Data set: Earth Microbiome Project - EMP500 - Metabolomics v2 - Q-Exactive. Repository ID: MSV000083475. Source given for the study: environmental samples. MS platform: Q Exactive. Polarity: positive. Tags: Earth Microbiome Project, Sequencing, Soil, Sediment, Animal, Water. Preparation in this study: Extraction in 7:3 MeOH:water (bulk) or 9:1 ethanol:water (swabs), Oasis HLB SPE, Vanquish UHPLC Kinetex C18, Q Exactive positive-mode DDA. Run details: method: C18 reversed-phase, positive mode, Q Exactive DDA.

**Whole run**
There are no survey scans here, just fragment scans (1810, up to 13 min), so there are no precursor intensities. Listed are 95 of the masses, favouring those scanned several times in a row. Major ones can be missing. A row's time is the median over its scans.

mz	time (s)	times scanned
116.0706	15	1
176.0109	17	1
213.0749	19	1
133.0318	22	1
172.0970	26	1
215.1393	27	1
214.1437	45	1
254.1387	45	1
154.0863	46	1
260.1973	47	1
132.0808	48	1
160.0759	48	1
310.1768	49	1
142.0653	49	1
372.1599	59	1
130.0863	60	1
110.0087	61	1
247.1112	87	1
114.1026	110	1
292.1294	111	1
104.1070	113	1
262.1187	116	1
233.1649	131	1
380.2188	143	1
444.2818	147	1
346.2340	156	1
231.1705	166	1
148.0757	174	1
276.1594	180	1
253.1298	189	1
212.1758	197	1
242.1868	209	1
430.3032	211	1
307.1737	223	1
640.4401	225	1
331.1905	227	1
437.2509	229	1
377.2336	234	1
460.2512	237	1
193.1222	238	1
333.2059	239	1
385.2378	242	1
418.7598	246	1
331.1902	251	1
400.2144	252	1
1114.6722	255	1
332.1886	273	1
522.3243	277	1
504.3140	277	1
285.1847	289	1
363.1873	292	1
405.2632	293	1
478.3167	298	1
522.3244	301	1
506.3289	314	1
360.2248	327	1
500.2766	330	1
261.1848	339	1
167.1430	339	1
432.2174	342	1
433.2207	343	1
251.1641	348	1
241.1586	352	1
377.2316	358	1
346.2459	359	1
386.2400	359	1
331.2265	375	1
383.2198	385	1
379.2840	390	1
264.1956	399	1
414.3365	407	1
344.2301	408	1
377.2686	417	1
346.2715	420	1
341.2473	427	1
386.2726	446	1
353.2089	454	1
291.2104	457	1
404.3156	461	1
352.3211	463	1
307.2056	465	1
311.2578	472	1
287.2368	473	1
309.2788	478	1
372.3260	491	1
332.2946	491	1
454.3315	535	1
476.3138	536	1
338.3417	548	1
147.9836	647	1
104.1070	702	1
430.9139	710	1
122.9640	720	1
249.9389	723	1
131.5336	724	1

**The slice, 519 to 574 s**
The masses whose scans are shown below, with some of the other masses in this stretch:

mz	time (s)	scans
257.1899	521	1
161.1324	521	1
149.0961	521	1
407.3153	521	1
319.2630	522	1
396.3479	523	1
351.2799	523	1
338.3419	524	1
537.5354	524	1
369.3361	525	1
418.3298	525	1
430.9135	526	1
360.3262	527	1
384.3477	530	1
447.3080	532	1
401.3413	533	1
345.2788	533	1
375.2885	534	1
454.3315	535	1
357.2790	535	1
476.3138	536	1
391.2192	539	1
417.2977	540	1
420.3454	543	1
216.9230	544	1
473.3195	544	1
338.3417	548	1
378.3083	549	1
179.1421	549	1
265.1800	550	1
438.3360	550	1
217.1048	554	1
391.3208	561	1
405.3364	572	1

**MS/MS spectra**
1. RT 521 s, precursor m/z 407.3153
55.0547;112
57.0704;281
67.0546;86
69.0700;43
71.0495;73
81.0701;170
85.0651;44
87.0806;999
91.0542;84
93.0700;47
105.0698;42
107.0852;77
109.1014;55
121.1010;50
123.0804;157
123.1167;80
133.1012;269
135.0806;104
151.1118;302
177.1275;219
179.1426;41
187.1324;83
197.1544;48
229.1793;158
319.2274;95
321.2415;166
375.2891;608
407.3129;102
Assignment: Best ion formula, uncertain: C25H43O4+. (p = 0.53).
Peaks: m/z 407.3129 C25H43O4+ precursor; m/z 375.2891 C24H39O3+ (loss of CH4O); m/z 321.2415 C20H33O3+ (loss of C5H10O); m/z 319.2274 C20H31O3+ (loss of C5H12O); m/z 229.1793 C13H25O3+; m/z 197.1544 C12H21O2+; m/z 187.1324 C10H19O3+; m/z 179.1426 C12H19O+; m/z 177.1275 C12H17O+; m/z 151.1118 C10H15O+; m/z 135.0806 C9H11O+; m/z 133.1012 C10H13+; m/z 123.1167 C9H15+; m/z 123.0804 C8H11O+; m/z 121.1010 C9H13+; m/z 109.1014 C8H13+; m/z 107.0852 C8H11+; m/z 105.0698 C8H9+; m/z 93.0700 C7H9+; m/z 91.0542 C7H7+; m/z 87.0806 C5H11O+; m/z 85.0651 C5H9O+; m/z 81.0701 C6H9+; m/z 71.0495 C4H7O+; m/z 69.0700 C5H9+; m/z 67.0546 C5H7+; m/z 57.0704 C4H9+; m/z 55.0547 C4H7+

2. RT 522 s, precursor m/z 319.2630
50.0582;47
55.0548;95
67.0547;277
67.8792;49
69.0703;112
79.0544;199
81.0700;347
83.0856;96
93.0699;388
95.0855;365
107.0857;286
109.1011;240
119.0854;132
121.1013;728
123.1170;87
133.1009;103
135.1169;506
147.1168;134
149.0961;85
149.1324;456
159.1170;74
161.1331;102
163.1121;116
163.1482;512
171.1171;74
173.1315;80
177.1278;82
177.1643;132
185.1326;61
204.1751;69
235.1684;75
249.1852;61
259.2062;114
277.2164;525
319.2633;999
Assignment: Ion formula C21H35O2+; adduct and structure open. (p = 0.98).
Peaks: m/z 319.2633 C21H35O2+ precursor; m/z 277.2164 C18H29O2+ (loss of C3H6); m/z 259.2062 C18H27O+ (loss of C3H8O); m/z 249.1852 C16H25O2+ (loss of C5H10); m/z 235.1684 C15H23O2+ (loss of C6H12); m/z 177.1643 C13H21+; m/z 177.1278 C12H17O+; m/z 173.1315 C13H17+; m/z 171.1171 C13H15+; m/z 163.1482 C12H19+; m/z 163.1121 C11H15O+; m/z 161.1331 C12H17+; m/z 159.1170 C12H15+; m/z 149.1324 C11H17+; m/z 149.0961 C10H13O+; m/z 147.1168 C11H15+; m/z 135.1169 C10H15+; m/z 133.1009 C10H13+; m/z 123.1170 C9H15+; m/z 121.1013 C9H13+; m/z 119.0854 C9H11+; m/z 109.1011 C8H13+; m/z 107.0857 C8H11+; m/z 95.0855 C7H11+; m/z 93.0699 C7H9+; m/z 83.0856 C6H11+; m/z 81.0700 C6H9+; m/z 79.0544 C6H7+; m/z 69.0703 C5H9+; m/z 67.0547 C5H7+; m/z 55.0548 C4H7+

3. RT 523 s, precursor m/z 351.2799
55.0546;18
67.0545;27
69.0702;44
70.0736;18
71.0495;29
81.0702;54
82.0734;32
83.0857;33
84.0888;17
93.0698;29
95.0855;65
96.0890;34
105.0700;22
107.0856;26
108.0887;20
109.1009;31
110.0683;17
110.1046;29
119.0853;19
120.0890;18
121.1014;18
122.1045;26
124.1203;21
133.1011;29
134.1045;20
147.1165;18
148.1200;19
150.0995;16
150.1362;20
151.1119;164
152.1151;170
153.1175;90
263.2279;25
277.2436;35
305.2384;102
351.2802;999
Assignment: Neutral losses: C2H6O to 305.2384. Fragments with one fitting formula: 151.1119 C10H15O+, 147.1165 C11H15+, 133.1011 C10H13+, 121.1014 C9H13+, 119.0853 C9H11+, 109.1009 C8H13+, 107.0856 C8H11+, 105.0700 C8H9+, 95.0855 C7H11+, 93.0698 C7H9+, 83.0857 C6H11+, 81.0702 C6H9+, 71.0495 C4H7O+, 69.0702 C5H9+, 67.0545 C5H7+, 55.0546 C4H7+.

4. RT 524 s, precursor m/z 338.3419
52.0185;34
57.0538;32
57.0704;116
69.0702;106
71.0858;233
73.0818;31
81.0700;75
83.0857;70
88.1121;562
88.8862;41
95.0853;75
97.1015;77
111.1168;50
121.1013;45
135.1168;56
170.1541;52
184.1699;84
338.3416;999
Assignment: C22H44NO+; most likely C22H43NO as [M+H]+. No structure assigned. (p = 0.95). Class: Fatty Acyls.
Candidates for C22H43NO [M+H]+, with the chance of each: CCCCC=CCCCCCCCCCCC(=O)NCCCCC (in silico), p=17%; other, p=83%
Peaks: m/z 338.3416 C22H44NO+ precursor; m/z 184.1699 C11H22NO+; m/z 170.1541 C10H20NO+; m/z 135.1168 C10H15+; m/z 121.1013 C9H13+; m/z 111.1168 C8H15+; m/z 97.1015 C7H13+; m/z 95.0853 C7H11+; m/z 88.1121 C5H14N+; m/z 83.0857 C6H11+; m/z 81.0700 C6H9+; m/z 71.0858 C5H11+; m/z 69.0702 C5H9+; m/z 57.0704 C4H9+; m/z 52.0185 C3H2N+

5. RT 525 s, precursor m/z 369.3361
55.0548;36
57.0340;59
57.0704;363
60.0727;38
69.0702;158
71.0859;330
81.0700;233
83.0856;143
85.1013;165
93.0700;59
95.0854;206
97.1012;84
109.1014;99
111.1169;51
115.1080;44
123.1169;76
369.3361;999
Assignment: Ion formula C23H45O3+; adduct and structure open. (p = 1.00).
Peaks: m/z 369.3361 C23H45O3+ precursor; m/z 123.1169 C9H15+; m/z 111.1169 C8H15+; m/z 109.1014 C8H13+; m/z 97.1012 C7H13+; m/z 95.0854 C7H11+; m/z 93.0700 C7H9+; m/z 85.1013 C6H13+; m/z 83.0856 C6H11+; m/z 81.0700 C6H9+; m/z 71.0859 C5H11+; m/z 69.0702 C5H9+; m/z 57.0704 C4H9+; m/z 57.0340 C3H5O+; m/z 55.0548 C4H7+

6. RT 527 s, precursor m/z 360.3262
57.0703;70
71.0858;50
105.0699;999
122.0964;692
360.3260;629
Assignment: C24H42NO+; most likely C24H41NO as [M+H]+. No structure assigned. (p = 0.99). Class: Fatty Acyls.
Peaks: m/z 360.3260 C24H42NO+ precursor; m/z 122.0964 C8H12N+; m/z 105.0699 C8H9+; m/z 71.0858 C5H11+; m/z 57.0703 C4H9+

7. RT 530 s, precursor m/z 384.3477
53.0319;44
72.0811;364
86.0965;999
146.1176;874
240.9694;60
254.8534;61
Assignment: C23H46NO3+; most likely C23H45NO3 as [M+H]+. No structure assigned. (p = 0.93). Class: Carboxylic acids and derivatives.
Peaks: m/z 146.1176 C7H16NO2+; m/z 86.0965 C5H12N+; m/z 72.0811 C4H10N+

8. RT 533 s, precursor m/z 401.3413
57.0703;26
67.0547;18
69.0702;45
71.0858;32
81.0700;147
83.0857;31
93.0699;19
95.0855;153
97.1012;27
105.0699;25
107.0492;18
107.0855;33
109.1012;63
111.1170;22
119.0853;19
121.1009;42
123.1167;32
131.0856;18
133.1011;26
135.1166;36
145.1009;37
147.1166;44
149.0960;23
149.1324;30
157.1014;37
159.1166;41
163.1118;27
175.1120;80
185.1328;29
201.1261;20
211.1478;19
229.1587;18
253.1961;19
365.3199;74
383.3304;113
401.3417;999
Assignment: Neutral formula C27H44O2 ([M+H]+); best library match 7-Oxocholesterol, SMILES CC(C)CCCC(C)C1CCC2C3C(=O)C=C4CC(O)CCC4(C)C3CCC12C. Compound class: Lipids and lipid-like molecules > Steroids and steroid derivatives.
Peaks: m/z 401.3417 C27H45O2+ precursor; m/z 383.3304 C27H43O+ (loss of H2O); m/z 365.3199 C27H41+ (loss of 2 H2O); m/z 229.1587 C16H21O+; m/z 211.1478 C16H19+; m/z 185.1328 C14H17+; m/z 175.1120 C12H15O+; m/z 163.1118 C11H15O+; m/z 159.1166 C12H15+; m/z 157.1014 C12H13+; m/z 149.1324 C11H17+; m/z 149.0960 C10H13O+; m/z 147.1166 C11H15+; m/z 145.1009 C11H13+; m/z 135.1166 C10H15+; m/z 133.1011 C10H13+; m/z 131.0856 C10H11+; m/z 123.1167 C9H15+; m/z 121.1009 C9H13+; m/z 119.0853 C9H11+; m/z 109.1012 C8H13+; m/z 107.0855 C8H11+; m/z 105.0699 C8H9+; m/z 95.0855 C7H11+; m/z 93.0699 C7H9+; m/z 83.0857 C6H11+; m/z 81.0700 C6H9+; m/z 69.0702 C5H9+; m/z 67.0547 C5H7+; m/z 57.0703 C4H9+

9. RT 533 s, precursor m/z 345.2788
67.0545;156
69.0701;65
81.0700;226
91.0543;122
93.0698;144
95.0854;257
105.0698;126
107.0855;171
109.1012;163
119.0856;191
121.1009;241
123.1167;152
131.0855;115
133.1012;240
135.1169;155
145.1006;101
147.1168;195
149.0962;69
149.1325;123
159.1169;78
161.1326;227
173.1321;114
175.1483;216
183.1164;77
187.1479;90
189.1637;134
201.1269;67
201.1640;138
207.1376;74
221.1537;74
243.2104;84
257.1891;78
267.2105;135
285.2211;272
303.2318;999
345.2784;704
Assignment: Tentatively the lipid FA 20:5 ester of isopropanol (C23H36O2, [M+H]+). (p = 0.65).
Peaks: m/z 345.2784 C23H37O2+ precursor; m/z 303.2318 C20H31O2+ (loss of C3H6); m/z 285.2211 C20H29O+ (loss of C3H8O); m/z 267.2105 C20H27+; m/z 257.1891 C18H25O+ (loss of C5H12O); m/z 243.2104 C18H27+; m/z 221.1537 C14H21O2+; m/z 207.1376 C13H19O2+; m/z 201.1640 C15H21+; m/z 201.1269 C14H17O+; m/z 189.1637 C14H21+; m/z 187.1479 C14H19+; m/z 183.1164 C14H15+; m/z 175.1483 C13H19+; m/z 173.1321 C13H17+; m/z 161.1326 C12H17+; m/z 159.1169 C12H15+; m/z 149.1325 C11H17+; m/z 149.0962 C10H13O+; m/z 147.1168 C11H15+; m/z 145.1006 C11H13+; m/z 135.1169 C10H15+; m/z 133.1012 C10H13+; m/z 131.0855 C10H11+; m/z 123.1167 C9H15+; m/z 121.1009 C9H13+; m/z 119.0856 C9H11+; m/z 109.1012 C8H13+; m/z 107.0855 C8H11+; m/z 105.0698 C8H9+; m/z 95.0854 C7H11+; m/z 93.0698 C7H9+; m/z 91.0543 C7H7+; m/z 81.0700 C6H9+; m/z 69.0701 C5H9+; m/z 67.0545 C5H7+

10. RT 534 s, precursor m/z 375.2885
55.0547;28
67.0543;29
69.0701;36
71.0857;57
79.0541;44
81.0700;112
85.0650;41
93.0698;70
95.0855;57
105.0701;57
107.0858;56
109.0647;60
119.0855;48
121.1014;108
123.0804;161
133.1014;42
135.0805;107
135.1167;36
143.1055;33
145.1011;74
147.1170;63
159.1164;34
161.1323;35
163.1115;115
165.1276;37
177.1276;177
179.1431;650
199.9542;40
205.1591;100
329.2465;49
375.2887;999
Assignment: Ion formula C24H39O3+; adduct and structure open. (p = 0.98).
Peaks: m/z 375.2887 C24H39O3+ precursor; m/z 329.2465 C22H33O2+ (loss of C2H6O); m/z 205.1591 C14H21O+; m/z 179.1431 C12H19O+; m/z 177.1276 C12H17O+; m/z 165.1276 C11H17O+; m/z 163.1115 C11H15O+; m/z 161.1323 C12H17+; m/z 159.1164 C12H15+; m/z 147.1170 C11H15+; m/z 145.1011 C11H13+; m/z 135.1167 C10H15+; m/z 135.0805 C9H11O+; m/z 133.1014 C10H13+; m/z 123.0804 C8H11O+; m/z 121.1014 C9H13+; m/z 119.0855 C9H11+; m/z 109.0647 C7H9O+; m/z 107.0858 C8H11+; m/z 105.0701 C8H9+; m/z 95.0855 C7H11+; m/z 93.0698 C7H9+; m/z 85.0650 C5H9O+; m/z 81.0700 C6H9+; m/z 79.0541 C6H7+; m/z 71.0857 C5H11+; m/z 69.0701 C5H9+; m/z 67.0543 C5H7+; m/z 55.0547 C4H7+

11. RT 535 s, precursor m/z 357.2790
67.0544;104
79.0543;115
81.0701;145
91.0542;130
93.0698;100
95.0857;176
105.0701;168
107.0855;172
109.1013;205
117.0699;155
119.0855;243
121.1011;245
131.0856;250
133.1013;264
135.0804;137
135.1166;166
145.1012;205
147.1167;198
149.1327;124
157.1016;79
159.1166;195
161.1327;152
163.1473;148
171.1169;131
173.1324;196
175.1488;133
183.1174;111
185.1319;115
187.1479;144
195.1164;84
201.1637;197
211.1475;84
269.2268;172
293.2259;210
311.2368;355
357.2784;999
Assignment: Ion formula C24H37O2+; adduct and structure open. (p = 1.00).
Peaks: m/z 357.2784 C24H37O2+ precursor; m/z 311.2368 C22H31O+ (loss of C2H6O); m/z 293.2259 C22H29+; m/z 269.2268 C20H29+ (loss of C4H8O2); m/z 211.1475 C16H19+; m/z 201.1637 C15H21+; m/z 195.1164 C15H15+; m/z 187.1479 C14H19+; m/z 185.1319 C14H17+; m/z 183.1174 C14H15+; m/z 175.1488 C13H19+; m/z 173.1324 C13H17+; m/z 171.1169 C13H15+; m/z 163.1473 C12H19+; m/z 161.1327 C12H17+; m/z 159.1166 C12H15+; m/z 157.1016 C12H13+; m/z 149.1327 C11H17+; m/z 147.1167 C11H15+; m/z 145.1012 C11H13+; m/z 135.1166 C10H15+; m/z 135.0804 C9H11O+; m/z 133.1013 C10H13+; m/z 131.0856 C10H11+; m/z 121.1011 C9H13+; m/z 119.0855 C9H11+; m/z 117.0699 C9H9+; m/z 109.1013 C8H13+; m/z 107.0855 C8H11+; m/z 105.0701 C8H9+; m/z 95.0857 C7H11+; m/z 93.0698 C7H9+; m/z 91.0542 C7H7+; m/z 81.0701 C6H9+; m/z 79.0543 C6H7+; m/z 67.0544 C5H7+

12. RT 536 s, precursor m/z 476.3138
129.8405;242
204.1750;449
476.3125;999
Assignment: Ion formula C29H43NNaO3+; adduct and structure open. Another ion of the same compound would help confirm this. (p = 0.96).
Peaks: m/z 476.3125 C29H43NNaO3+ precursor; m/z 204.1750 C14H22N+

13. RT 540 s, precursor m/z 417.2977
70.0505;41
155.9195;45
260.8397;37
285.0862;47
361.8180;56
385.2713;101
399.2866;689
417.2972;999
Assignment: Best ion formula, uncertain: C24H42NaO4+. A better scan would help confirm this. (p = 0.69).
Peaks: m/z 417.2972 C24H42NaO4+ precursor; m/z 399.2866 C24H40NaO3+ (loss of H2O); m/z 385.2713 C23H38NaO3+ (loss of CH4O)

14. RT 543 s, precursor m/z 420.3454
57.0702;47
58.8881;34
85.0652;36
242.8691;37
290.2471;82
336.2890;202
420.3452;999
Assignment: Fragments with one fitting formula: 85.0652 C5H9O+, 57.0702 C4H9+.

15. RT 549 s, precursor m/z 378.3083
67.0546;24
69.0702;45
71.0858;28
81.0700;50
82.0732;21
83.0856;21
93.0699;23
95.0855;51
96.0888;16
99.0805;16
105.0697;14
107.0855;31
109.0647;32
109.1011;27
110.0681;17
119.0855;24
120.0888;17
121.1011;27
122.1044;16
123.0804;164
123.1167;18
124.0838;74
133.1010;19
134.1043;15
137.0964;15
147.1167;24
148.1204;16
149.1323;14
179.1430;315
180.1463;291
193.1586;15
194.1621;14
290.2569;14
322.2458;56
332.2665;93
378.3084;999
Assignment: Neutral losses: C2H6O to 332.2665, C4H8 to 322.2458. Fragments with one fitting formula: 147.1167 C11H15+, 133.1010 C10H13+, 123.1167 C9H15+, 123.0804 C8H11O+, 121.1011 C9H13+, 119.0855 C9H11+, 109.1011 C8H13+, 109.0647 C7H9O+, 107.0855 C8H11+, 99.0805 C6H11O+, 95.0855 C7H11+, 93.0699 C7H9+, 83.0856 C6H11+, 81.0700 C6H9+, 71.0858 C5H11+, 69.0702 C5H9+, 67.0546 C5H7+.

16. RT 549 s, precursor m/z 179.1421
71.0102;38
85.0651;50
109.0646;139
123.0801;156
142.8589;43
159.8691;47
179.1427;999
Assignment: Neutral losses: C4H8 to 123.0801. Fragments with one fitting formula: 123.0801 C8H11O+, 109.0646 C7H9O+, 85.0651 C5H9O+.

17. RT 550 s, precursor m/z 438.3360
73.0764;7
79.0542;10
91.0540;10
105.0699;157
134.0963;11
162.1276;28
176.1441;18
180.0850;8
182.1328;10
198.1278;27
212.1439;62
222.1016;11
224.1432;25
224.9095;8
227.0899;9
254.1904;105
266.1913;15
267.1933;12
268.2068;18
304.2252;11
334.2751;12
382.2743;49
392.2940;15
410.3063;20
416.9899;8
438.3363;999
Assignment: Best ion formula, uncertain: C29H44NO2+. (p = 0.67).
Peaks: m/z 438.3363 C29H44NO2+ precursor; m/z 410.3063 C27H40NO2+ (loss of C2H4); m/z 392.2940 C27H38NO+ (loss of C2H6O); m/z 382.2743 C25H36NO2+ (loss of C4H8); m/z 334.2751 C21H36NO2+; m/z 268.2068 C19H26N+; m/z 266.1913 C19H24N+; m/z 254.1904 C18H24N+; m/z 224.1432 C16H18N+; m/z 212.1439 C15H18N+; m/z 198.1278 C14H16N+; m/z 176.1441 C12H18N+; m/z 162.1276 C11H16N+; m/z 134.0963 C9H12N+; m/z 105.0699 C8H9+; m/z 91.0540 C7H7+; m/z 79.0542 C6H7+

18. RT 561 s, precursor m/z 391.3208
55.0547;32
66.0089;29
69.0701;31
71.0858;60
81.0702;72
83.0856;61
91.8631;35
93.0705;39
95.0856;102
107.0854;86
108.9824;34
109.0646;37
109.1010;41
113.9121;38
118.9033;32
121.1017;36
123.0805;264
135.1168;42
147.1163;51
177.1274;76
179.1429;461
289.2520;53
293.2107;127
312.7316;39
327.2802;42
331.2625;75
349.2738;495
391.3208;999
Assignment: Best ion formula, uncertain: C25H43O3+. (p = 0.70).
Peaks: m/z 391.3208 C25H43O3+ precursor; m/z 349.2738 C22H37O3+ (loss of C3H6); m/z 331.2625 C22H35O2+ (loss of C3H8O); m/z 293.2107 C18H29O3+ (loss of C7H14); m/z 289.2520 C20H33O+; m/z 179.1429 C12H19O+; m/z 177.1274 C12H17O+; m/z 147.1163 C11H15+; m/z 135.1168 C10H15+; m/z 123.0805 C8H11O+; m/z 121.1017 C9H13+; m/z 109.1010 C8H13+; m/z 109.0646 C7H9O+; m/z 107.0854 C8H11+; m/z 95.0856 C7H11+; m/z 93.0705 C7H9+; m/z 83.0856 C6H11+; m/z 81.0702 C6H9+; m/z 71.0858 C5H11+; m/z 69.0701 C5H9+; m/z 55.0547 C4H7+

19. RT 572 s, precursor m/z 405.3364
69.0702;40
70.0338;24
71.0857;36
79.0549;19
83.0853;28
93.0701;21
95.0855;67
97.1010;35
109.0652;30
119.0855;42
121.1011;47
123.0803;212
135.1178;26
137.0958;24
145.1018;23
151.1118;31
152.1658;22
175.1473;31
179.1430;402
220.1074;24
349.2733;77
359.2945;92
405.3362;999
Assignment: C26H45O3+; most likely C26H44O3 as [M+H]+. No structure assigned. (p = 0.75).
Candidates for C26H44O3 [M+H]+, with the chance of each: CCCCCc1oc(C=CCCCCCCCCCCCCC(=O)O)c(C)c1C (in silico), p=20%; other, p=80%
Peaks: m/z 405.3362 C26H45O3+ precursor; m/z 359.2945 C24H39O2+ (loss of C2H6O); m/z 349.2733 C22H37O3+ (loss of C4H8); m/z 179.1430 C12H19O+; m/z 175.1473 C13H19+; m/z 151.1118 C10H15O+; m/z 145.1018 C11H13+; m/z 137.0958 C9H13O+; m/z 135.1178 C10H15+; m/z 123.0803 C8H11O+; m/z 121.1011 C9H13+; m/z 119.0855 C9H11+; m/z 109.0652 C7H9O+; m/z 97.1010 C7H13+; m/z 95.0855 C7H11+; m/z 93.0701 C7H9+; m/z 83.0853 C6H11+; m/z 79.0549 C6H7+; m/z 71.0857 C5H11+; m/z 69.0702 C5H9+

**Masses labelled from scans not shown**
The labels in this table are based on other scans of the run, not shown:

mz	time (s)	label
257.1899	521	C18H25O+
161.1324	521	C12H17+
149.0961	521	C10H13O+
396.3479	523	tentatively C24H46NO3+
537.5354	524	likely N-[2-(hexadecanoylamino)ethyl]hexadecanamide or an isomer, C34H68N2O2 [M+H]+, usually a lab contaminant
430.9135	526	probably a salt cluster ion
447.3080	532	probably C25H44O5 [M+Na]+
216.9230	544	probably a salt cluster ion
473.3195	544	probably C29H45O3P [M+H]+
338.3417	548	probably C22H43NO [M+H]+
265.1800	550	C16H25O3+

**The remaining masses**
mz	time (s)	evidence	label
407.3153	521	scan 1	tentatively C25H43O4+
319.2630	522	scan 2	C21H35O2+
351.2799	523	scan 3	unknown
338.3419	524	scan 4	probably C22H43NO [M+H]+
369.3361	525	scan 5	C23H45O3+
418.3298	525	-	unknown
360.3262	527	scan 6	probably C24H41NO [M+H]+
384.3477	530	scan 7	probably C23H45NO3 [M+H]+
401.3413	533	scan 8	putatively 7-Oxocholesterol, C27H44O2 [M+H]+
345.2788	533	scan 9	tentatively FA 20:5 ester of isopropanol, C23H36O2 [M+H]+
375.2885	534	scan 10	C24H39O3+
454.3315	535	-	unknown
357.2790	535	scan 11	C24H37O2+
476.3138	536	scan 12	probably C29H43NNaO3+
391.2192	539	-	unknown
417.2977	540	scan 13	tentatively C24H42NaO4+
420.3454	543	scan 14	unknown
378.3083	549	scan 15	unknown
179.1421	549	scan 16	unknown
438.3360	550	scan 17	tentatively C29H44NO2+
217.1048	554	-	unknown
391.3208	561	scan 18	tentatively C25H43O3+
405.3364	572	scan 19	probably C26H44O3 [M+H]+